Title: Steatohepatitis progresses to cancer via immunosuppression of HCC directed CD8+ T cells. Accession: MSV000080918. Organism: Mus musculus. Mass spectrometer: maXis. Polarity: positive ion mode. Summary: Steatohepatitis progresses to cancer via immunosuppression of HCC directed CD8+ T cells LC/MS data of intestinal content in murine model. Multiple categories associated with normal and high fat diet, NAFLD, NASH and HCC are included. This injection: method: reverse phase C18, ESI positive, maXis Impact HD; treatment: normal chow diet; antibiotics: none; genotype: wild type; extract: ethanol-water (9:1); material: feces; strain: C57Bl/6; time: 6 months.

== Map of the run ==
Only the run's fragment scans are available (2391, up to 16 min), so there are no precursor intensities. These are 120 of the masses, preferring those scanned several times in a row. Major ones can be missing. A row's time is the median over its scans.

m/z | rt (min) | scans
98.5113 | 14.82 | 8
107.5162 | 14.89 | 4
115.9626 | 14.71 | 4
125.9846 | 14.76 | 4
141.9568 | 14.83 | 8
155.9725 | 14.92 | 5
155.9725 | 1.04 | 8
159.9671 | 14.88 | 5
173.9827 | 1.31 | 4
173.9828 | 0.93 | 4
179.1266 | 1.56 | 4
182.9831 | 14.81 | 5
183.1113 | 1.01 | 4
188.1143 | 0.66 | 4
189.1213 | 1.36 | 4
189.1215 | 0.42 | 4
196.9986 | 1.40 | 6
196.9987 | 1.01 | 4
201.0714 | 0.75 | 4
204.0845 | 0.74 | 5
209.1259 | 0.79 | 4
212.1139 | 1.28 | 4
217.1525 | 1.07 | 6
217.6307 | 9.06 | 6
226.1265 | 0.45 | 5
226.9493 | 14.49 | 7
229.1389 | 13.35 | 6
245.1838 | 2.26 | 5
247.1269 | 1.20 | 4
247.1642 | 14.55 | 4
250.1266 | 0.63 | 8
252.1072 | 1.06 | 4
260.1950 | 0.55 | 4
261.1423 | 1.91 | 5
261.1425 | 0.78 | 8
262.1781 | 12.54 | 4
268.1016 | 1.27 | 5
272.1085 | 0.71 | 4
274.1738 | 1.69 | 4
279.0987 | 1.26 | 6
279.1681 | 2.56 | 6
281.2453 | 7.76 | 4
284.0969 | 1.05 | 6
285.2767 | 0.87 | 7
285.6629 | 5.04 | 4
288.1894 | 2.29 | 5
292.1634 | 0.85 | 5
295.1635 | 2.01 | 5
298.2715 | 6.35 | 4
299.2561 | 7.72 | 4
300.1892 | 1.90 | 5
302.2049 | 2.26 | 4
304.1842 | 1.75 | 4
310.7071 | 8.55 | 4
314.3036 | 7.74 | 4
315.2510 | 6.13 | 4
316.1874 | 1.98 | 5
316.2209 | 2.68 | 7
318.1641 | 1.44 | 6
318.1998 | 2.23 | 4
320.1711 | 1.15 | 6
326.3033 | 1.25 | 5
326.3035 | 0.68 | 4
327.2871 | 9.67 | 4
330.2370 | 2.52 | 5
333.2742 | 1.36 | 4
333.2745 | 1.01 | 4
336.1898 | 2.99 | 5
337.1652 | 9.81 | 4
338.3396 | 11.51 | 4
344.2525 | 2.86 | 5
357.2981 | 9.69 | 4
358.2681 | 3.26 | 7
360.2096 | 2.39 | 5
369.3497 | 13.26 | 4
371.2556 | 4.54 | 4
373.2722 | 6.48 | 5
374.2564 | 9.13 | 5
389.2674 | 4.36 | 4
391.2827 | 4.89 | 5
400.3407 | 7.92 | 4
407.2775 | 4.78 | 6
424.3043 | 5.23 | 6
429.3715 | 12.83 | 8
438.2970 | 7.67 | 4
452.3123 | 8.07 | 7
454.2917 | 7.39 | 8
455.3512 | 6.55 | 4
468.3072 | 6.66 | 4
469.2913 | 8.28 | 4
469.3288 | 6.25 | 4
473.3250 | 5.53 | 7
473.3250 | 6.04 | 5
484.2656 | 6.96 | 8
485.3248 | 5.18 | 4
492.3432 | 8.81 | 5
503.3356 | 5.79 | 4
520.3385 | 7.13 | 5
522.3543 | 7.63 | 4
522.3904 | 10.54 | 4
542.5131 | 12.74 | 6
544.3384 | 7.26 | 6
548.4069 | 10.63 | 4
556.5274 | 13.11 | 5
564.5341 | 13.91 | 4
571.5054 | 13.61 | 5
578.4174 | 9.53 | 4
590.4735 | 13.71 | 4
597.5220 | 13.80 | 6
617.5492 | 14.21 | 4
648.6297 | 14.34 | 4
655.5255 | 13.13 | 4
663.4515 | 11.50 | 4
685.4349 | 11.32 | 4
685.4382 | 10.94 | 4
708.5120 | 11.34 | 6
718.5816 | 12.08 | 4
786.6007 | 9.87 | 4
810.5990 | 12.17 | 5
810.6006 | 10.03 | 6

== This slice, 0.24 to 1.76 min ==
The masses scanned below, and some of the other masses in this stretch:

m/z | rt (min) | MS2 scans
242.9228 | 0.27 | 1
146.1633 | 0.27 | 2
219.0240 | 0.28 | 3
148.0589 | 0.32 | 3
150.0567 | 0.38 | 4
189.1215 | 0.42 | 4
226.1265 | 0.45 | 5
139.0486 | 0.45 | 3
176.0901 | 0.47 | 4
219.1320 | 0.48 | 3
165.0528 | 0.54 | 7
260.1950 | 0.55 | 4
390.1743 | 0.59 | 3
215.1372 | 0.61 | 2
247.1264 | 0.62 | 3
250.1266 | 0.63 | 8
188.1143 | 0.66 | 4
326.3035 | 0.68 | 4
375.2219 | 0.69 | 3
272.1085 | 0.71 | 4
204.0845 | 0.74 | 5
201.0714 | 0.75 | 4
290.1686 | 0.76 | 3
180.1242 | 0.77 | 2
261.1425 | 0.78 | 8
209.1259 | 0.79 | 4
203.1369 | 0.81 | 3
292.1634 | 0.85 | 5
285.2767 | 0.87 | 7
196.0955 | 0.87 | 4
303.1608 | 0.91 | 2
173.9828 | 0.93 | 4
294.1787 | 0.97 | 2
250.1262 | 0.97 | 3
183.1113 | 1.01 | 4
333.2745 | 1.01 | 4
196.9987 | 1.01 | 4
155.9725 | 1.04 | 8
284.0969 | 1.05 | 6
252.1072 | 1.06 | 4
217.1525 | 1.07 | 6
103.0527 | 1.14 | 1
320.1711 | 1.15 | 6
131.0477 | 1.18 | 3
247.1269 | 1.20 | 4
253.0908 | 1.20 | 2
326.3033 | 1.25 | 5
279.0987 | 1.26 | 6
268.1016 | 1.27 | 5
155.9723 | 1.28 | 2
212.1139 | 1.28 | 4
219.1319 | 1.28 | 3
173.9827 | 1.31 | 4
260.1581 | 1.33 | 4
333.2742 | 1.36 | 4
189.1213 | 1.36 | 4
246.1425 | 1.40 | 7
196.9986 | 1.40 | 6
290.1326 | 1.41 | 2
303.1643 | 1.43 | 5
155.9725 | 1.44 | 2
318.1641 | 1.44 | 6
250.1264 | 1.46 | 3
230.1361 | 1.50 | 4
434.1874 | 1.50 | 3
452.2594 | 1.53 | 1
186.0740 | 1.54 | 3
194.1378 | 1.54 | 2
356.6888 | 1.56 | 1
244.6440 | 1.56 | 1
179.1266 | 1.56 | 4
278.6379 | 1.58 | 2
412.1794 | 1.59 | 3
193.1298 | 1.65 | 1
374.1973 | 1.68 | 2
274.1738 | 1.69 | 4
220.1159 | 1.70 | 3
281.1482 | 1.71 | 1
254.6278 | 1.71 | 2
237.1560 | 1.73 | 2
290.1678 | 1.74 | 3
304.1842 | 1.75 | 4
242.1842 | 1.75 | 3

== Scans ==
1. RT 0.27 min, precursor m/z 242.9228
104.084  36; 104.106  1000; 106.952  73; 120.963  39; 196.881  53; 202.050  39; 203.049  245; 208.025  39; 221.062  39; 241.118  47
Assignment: Likely inorganic or metal-containing ion. A better scan would help confirm this. Estimated probability 0.68.

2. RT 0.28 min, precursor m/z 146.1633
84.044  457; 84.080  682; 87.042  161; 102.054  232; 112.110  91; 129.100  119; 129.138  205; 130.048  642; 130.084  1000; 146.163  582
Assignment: Composition C7H20N3+; not identified further. Much of the strong signal is not assigned to this ion.

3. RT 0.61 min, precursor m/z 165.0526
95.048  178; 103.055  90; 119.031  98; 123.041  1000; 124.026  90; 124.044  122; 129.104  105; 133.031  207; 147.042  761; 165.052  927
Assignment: Mass differences fit H2O to 147.042, C2H2O to 123.041. Tentative formulas, best first: C9H9O3+ 0.92. Assuming C9H9O3+: fragment formulas: 147.042 C9H7O2+, 123.041 C7H7O2+, 103.055 C8H7+, 95.048 C6H7O+. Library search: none.

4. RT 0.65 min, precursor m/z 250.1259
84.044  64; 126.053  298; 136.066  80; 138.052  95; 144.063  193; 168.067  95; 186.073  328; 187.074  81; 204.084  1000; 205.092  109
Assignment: Tentatively CCOC1OC(CO)C(O)C(O)C1NC(C)=O (C10H19NO6, [M+H]+). Estimated probability 0.58. Class: Organooxygen compounds.
Ranked candidates for C10H19NO6 [M+H]+:
  CCOC1OC(CO)C(O)C(O)C1NC(C)=O: 58%
  not listed: 42%
Assigned peaks:
  204.084 = C8H14NO5+ loss of C2H6O
  186.073 = C8H12NO4+
  144.063 = C6H10NO3+
  126.053 = C6H8NO2+
  84.044 = C4H6NO+

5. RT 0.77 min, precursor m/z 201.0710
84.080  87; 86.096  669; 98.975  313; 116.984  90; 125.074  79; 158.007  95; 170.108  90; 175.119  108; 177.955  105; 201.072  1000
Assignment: No formula scored well. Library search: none.

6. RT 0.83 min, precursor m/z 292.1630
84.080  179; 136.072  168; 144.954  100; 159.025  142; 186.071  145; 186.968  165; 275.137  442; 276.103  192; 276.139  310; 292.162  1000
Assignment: Mass differences fit NH3 to 275.137. Low-mass fragments fit 84.080 C5H10N+. Possible markers: 84.080 (lysine or pipecolate immonium). No formula scored well. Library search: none.

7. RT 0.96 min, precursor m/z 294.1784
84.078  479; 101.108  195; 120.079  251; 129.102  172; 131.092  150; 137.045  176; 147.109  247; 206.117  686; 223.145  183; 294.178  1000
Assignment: Low-mass fragments fit 101.108 C5H13N2+, 84.078 C5H10N+. Possible markers: 84.078 (lysine or pipecolate immonium). Tentative formulas, best first: C15H24N3O3+ 0.16. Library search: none.

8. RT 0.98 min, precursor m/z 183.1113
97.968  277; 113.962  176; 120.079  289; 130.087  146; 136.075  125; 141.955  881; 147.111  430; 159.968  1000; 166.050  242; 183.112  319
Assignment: No formula scored well. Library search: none.

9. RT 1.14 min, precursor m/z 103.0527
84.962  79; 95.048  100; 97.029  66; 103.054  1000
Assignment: Composition C8H7+; not identified further. A better scan would help confirm this.

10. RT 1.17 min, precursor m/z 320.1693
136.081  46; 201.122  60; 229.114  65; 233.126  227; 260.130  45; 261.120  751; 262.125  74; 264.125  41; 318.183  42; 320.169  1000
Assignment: No formula scored well. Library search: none.

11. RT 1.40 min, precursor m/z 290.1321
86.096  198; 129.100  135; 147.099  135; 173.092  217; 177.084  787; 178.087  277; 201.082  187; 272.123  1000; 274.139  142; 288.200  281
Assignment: Mass differences fit H2O to 272.123. Tentative formulas, best first: C11H20N3O6+ 0.68. The first would be C11H19N3O6 as [M+H]+. Assuming C11H20N3O6+: assigned ions: 272.123 C11H18N3O5+, 177.084 C6H13N2O4+, 173.092 C7H13N2O3+, 129.100 C6H13N2O+, 86.096 C5H12N+. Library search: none.

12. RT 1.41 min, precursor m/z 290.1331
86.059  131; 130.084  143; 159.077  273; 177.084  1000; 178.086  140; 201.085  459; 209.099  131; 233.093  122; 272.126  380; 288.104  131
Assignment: Low-mass fragments fit 86.059 C4H8NO+. No formula scored well. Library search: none.

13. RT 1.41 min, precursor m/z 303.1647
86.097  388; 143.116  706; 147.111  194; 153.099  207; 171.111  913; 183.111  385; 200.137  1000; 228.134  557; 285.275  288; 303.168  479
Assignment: Ion formula probably C12H23N4O5+. Estimated probability 0.59.
Assigned peaks:
  228.134 = C10H18N3O3+ loss of C2H5NO2
  200.137 = C9H18N3O2+
  183.111 = C9H15N2O2+
  171.111 = C8H15N2O2+
  147.111 = C6H15N2O2+
  143.116 = C7H15N2O+
  86.097 = C5H12N+

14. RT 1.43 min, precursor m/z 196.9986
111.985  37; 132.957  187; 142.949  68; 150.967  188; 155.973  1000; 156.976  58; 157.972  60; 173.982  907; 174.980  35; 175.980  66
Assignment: Likely inorganic or metal-containing ion. Estimated probability 0.80.

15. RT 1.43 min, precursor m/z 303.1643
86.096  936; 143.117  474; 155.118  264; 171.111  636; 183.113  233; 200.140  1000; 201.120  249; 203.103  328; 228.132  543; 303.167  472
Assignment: Mass differences fit C2H5NO2 to 228.132. Low-mass fragments fit 86.096 C5H12N+. Possible markers: 86.096 (leucine or isoleucine immonium). No formula scored well. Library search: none.

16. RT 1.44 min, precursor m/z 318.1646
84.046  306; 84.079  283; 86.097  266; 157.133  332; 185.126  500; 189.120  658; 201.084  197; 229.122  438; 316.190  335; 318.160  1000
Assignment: Likely formula C13H23N3O6 ([M+H]+, ion C13H24N3O6+). A better scan would help confirm this. Estimated probability 0.92.
Assigned peaks:
  318.160 = precursor
  201.084 = C8H13N2O4+
  189.120 = C8H17N2O3+
  185.126 = C9H17N2O2+
  157.133 = C8H17N2O+
  86.097 = C5H12N+
  84.079 = C5H10N+
  84.046 = C4H6NO+

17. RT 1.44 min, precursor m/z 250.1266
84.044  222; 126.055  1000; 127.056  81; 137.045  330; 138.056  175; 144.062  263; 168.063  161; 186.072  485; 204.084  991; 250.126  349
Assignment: Tentatively CCOC1OC(CO)C(O)C(O)C1NC(C)=O (C10H19NO6, [M+H]+). Estimated probability 0.59. Class: Organooxygen compounds.
Ranked candidates for C10H19NO6 [M+H]+:
  CCOC1OC(CO)C(O)C(O)C1NC(C)=O: 59%
  not listed: 41%
Assigned peaks:
  250.126 = precursor
  204.084 = C8H14NO5+ loss of C2H6O
  168.063 = C8H10NO3+
  126.055 = C6H8NO2+
  84.044 = C4H6NO+

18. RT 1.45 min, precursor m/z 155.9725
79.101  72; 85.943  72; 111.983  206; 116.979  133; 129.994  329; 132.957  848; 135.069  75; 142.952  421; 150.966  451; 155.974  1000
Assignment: Likely inorganic or metal-containing ion. Estimated probability 0.80.

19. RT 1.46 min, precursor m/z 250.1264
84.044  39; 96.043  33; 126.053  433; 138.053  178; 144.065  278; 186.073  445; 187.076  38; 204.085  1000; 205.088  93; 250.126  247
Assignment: Tentatively CCOC1OC(CO)C(O)C(O)C1NC(C)=O (C10H19NO6, [M+H]+). Estimated probability 0.62. Class: Organooxygen compounds.
Ranked candidates for C10H19NO6 [M+H]+:
  CCOC1OC(CO)C(O)C(O)C1NC(C)=O: 62%
  not listed: 38%
Assigned peaks:
  250.126 = precursor
  204.085 = C8H14NO5+ loss of C2H6O
  186.073 = C8H12NO4+
  144.065 = C6H10NO3+
  138.053 = C7H8NO2+
  126.053 = C6H8NO2+

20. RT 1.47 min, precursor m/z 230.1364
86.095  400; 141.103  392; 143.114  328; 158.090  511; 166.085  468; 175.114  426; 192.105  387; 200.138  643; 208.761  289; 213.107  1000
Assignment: Ion formula probably C11H20NO4+. A better scan would help confirm this. Much of the strong signal is not assigned to this ion.

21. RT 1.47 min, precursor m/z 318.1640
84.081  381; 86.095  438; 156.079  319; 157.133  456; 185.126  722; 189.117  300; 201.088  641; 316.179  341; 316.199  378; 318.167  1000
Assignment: Likely formula C13H23N3O6 ([M+H]+, ion C13H24N3O6+). A better scan would help confirm this. Estimated probability 0.92.
Assigned peaks:
  318.167 = precursor
  185.126 = C9H17N2O2+
  157.133 = C8H17N2O+
  156.079 = C11H10N+
  86.095 = C5H12N+
  84.081 = C5H10N+

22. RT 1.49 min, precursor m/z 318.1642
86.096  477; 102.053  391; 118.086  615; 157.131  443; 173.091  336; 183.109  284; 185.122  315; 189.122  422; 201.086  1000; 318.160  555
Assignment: Likely formula C13H23N3O6 ([M+H]+, ion C13H24N3O6+). A better scan would help confirm this. Estimated probability 0.92.
Assigned peaks:
  318.160 = precursor
  201.086 = C8H13N2O4+
  189.122 = C8H17N2O3+
  173.091 = C7H13N2O3+
  157.131 = C8H17N2O+
  118.086 = C5H12NO2+
  102.053 = C4H8NO2+
  86.096 = C5H12N+

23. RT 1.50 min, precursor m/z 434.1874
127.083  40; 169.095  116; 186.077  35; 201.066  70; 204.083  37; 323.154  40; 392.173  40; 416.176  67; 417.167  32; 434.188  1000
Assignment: Mass differences fit H2O to 416.176, C2H2O to 392.173. Tentative formulas, best first: C19H29N3NaO7+ 0.37. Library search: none.

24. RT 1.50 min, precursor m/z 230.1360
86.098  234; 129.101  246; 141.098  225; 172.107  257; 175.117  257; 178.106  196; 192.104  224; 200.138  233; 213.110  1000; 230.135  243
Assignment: Ion formula probably C11H20NO4+. A better scan would help confirm this.

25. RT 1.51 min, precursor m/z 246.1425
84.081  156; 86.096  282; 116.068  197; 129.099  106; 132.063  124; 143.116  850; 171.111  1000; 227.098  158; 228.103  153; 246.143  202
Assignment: Likely formula C10H19N3O4 ([M+H]+, ion C10H20N3O4+). A better scan would help confirm this. Estimated probability 0.81.
Ranked candidates for C10H19N3O4 [M+H]+:
  Asparaginyl-Isoleucine, CCC(C)C(NC(=O)C(N)CC(N)=O)C(=O)O: 17%
  Gly-Leu-Gly, CC(C)CC(NC(=O)CN)C(=O)NCC(=O)O: 8%
  not listed: 75%
Assigned peaks:
  246.143 = precursor
  171.111 = C8H15N2O2+ loss of C2H5NO2
  143.116 = C7H15N2O+
  132.063 = C5H10NO3+
  129.099 = C6H13N2O+
  86.096 = C5H12N+
  84.081 = C5H10N+

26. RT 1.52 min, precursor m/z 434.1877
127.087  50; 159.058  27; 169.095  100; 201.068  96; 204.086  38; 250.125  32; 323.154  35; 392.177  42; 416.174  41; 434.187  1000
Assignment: Mass differences fit H2O to 416.174, C2H2O to 392.177. No formula scored well. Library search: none.

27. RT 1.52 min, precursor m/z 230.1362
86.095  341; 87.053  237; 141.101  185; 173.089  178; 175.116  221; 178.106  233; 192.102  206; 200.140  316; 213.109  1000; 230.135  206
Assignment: Ion formula probably C11H20NO4+. A better scan would help confirm this. Estimated probability 0.73.
Assigned peaks:
  230.135 = precursor
  213.109 = C11H17O4+ loss of NH3
  178.106 = C7H16NO4+ loss of C4H4
  86.095 = C5H12N+

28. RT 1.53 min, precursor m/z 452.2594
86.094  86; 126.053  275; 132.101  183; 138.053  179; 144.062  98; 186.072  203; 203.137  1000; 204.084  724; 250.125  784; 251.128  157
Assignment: Ion formula probably C24H38NO7+. Estimated probability 0.57.
Assigned peaks:
  250.125 = C10H20NO6+
  204.084 = C8H14NO5+
  186.072 = C8H12NO4+
  138.053 = C7H8NO2+
  132.101 = C6H14NO2+
  126.053 = C6H8NO2+
  86.094 = C5H12N+

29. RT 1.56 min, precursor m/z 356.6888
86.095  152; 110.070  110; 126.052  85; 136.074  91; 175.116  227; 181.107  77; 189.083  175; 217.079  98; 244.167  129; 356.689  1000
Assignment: Low-mass fragments fit 86.095 C5H12N+. Possible markers: 86.095 (leucine or isoleucine immonium). No formula scored well. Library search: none.

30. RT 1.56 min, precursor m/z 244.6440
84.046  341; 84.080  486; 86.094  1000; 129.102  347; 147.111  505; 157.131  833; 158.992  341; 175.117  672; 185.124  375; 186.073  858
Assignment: No formula scored well. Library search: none.

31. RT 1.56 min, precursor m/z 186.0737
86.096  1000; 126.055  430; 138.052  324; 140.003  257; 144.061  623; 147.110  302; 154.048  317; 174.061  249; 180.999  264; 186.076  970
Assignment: Composition C8H12NO4+; not identified further. A better scan would help confirm this. Much of the strong signal is not assigned to this ion.

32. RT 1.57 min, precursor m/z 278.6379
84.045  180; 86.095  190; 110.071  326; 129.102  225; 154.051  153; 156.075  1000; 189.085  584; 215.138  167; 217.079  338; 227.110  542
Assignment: No formula scored well. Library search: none.

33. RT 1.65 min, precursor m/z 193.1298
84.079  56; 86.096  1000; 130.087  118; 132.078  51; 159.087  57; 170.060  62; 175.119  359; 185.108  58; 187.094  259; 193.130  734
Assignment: Mass differences fit H2O to 175.119. Tentative formulas, best first: C6H17N4O3+ 0.50. The first would be C6H16N4O3 as [M+H]+. Assuming C6H17N4O3+: peaks explained: 175.119 C6H15N4O2+, 159.087 C5H11N4O2+, 86.096 C5H12N+, 84.079 C5H10N+. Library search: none.

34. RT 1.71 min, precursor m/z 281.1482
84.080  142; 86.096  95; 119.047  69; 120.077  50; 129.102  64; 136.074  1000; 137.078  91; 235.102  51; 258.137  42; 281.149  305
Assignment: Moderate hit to Tyrosyl-Valine, CC(C)C(NC(=O)C(N)Cc1ccc(O)cc1)C(=O)O; C14H20N2O4 as [M+H]+. The formula is firmer than the structure. Compound class: Carboxylic acids and derivatives.
Assigned peaks:
  281.149 = precursor
  136.074 = C8H10NO+
  129.102 = C6H13N2O+
  119.047 = C8H7O+
  86.096 = C5H12N+
  84.080 = C5H10N+

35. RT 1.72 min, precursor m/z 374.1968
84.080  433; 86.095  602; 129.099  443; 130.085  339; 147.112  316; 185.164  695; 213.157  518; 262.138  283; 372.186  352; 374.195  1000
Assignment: Low-mass fragments fit 86.095 C5H12N+, 84.080 C5H10N+. Possible markers: 86.095 (leucine or isoleucine immonium), 84.080 (lysine or pipecolate immonium). No formula scored well. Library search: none.

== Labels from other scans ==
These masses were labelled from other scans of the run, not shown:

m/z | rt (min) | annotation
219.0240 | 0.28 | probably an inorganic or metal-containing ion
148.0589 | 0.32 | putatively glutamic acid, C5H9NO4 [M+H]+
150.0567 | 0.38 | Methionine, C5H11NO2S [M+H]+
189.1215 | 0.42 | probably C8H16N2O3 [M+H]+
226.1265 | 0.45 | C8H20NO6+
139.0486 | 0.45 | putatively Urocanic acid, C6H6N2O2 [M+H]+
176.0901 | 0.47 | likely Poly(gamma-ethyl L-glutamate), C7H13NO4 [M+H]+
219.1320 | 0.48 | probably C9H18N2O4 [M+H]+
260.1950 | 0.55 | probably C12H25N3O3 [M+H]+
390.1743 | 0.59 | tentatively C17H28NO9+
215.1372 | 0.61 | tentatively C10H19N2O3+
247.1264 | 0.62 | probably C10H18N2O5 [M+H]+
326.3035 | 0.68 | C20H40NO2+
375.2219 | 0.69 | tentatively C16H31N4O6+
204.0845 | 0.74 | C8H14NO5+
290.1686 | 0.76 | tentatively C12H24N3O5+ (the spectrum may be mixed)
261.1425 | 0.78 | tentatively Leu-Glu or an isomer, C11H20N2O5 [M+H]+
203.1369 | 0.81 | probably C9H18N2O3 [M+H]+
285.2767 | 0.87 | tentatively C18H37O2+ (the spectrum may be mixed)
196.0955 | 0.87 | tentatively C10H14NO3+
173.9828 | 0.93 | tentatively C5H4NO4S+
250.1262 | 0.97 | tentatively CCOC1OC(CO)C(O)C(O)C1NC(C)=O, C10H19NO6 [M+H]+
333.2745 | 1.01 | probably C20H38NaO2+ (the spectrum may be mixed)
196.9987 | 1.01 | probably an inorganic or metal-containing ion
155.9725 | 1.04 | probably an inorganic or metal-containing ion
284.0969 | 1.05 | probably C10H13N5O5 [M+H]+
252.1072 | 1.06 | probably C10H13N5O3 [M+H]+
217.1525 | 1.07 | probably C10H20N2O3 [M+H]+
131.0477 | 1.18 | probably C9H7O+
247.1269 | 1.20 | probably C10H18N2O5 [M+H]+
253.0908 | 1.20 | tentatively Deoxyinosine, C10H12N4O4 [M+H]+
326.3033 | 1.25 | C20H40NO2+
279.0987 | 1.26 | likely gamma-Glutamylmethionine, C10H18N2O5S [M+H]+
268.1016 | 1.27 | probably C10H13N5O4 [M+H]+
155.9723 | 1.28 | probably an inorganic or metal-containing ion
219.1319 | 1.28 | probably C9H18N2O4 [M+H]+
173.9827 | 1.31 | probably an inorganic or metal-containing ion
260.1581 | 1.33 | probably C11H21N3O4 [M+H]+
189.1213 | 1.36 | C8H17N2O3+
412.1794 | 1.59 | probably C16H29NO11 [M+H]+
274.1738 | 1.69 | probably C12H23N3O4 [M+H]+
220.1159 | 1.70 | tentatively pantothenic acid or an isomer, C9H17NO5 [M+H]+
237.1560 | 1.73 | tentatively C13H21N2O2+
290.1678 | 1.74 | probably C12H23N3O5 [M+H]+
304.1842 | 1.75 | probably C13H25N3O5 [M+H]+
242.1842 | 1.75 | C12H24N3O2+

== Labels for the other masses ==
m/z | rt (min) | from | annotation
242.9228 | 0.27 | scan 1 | probably an inorganic or metal-containing ion
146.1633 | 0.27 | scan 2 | probably C7H20N3+ (the spectrum may be mixed)
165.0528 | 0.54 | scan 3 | unassigned
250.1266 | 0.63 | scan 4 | tentatively CCOC1OC(CO)C(O)C(O)C1NC(C)=O, C10H19NO6 [M+H]+
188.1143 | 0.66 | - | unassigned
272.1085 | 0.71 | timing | probably [M+Na]+ of the molecule that gives 250.1266 (tentatively CCOC1OC(CO)C(O)C(O)C1NC(C)=O)
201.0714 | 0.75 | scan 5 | unassigned
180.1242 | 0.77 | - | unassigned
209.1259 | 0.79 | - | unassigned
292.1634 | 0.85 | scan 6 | unassigned
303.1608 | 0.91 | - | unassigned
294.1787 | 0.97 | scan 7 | unassigned
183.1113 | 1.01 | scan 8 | unassigned
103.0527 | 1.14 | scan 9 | probably C8H7+
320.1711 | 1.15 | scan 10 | unassigned
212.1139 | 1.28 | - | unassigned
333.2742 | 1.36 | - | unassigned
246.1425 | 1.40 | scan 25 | probably C10H19N3O4 [M+H]+
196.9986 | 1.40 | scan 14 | probably an inorganic or metal-containing ion
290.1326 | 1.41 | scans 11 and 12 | unassigned
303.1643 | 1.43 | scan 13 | tentatively C12H23N4O5+
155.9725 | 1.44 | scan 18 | probably an inorganic or metal-containing ion
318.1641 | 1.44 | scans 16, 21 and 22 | probably C13H23N3O6 [M+H]+
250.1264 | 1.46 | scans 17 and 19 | tentatively CCOC1OC(CO)C(O)C(O)C1NC(C)=O, C10H19NO6 [M+H]+
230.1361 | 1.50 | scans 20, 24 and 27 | tentatively C11H20NO4+ (the spectrum may be mixed)
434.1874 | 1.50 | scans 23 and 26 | unassigned
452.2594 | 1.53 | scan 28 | tentatively C24H38NO7+
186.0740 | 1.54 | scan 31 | probably C8H12NO4+ (the spectrum may be mixed)
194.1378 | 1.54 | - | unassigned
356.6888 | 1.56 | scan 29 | unassigned
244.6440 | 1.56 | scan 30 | unassigned
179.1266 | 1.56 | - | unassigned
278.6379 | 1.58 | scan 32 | unassigned
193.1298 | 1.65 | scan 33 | unassigned
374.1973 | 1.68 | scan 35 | unassigned
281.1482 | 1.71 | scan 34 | tentatively Tyrosyl-Valine or an isomer, C14H20N2O4 [M+H]+
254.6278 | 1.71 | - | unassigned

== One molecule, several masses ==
- At 0.63 min, 2 masses probably come from one molecule, tentatively CCOC1OC(CO)C(O)C(O)C1NC(C)=O (C10H19NO6): 250.1266 [M+H]+ and 272.1085 [M+Na]+.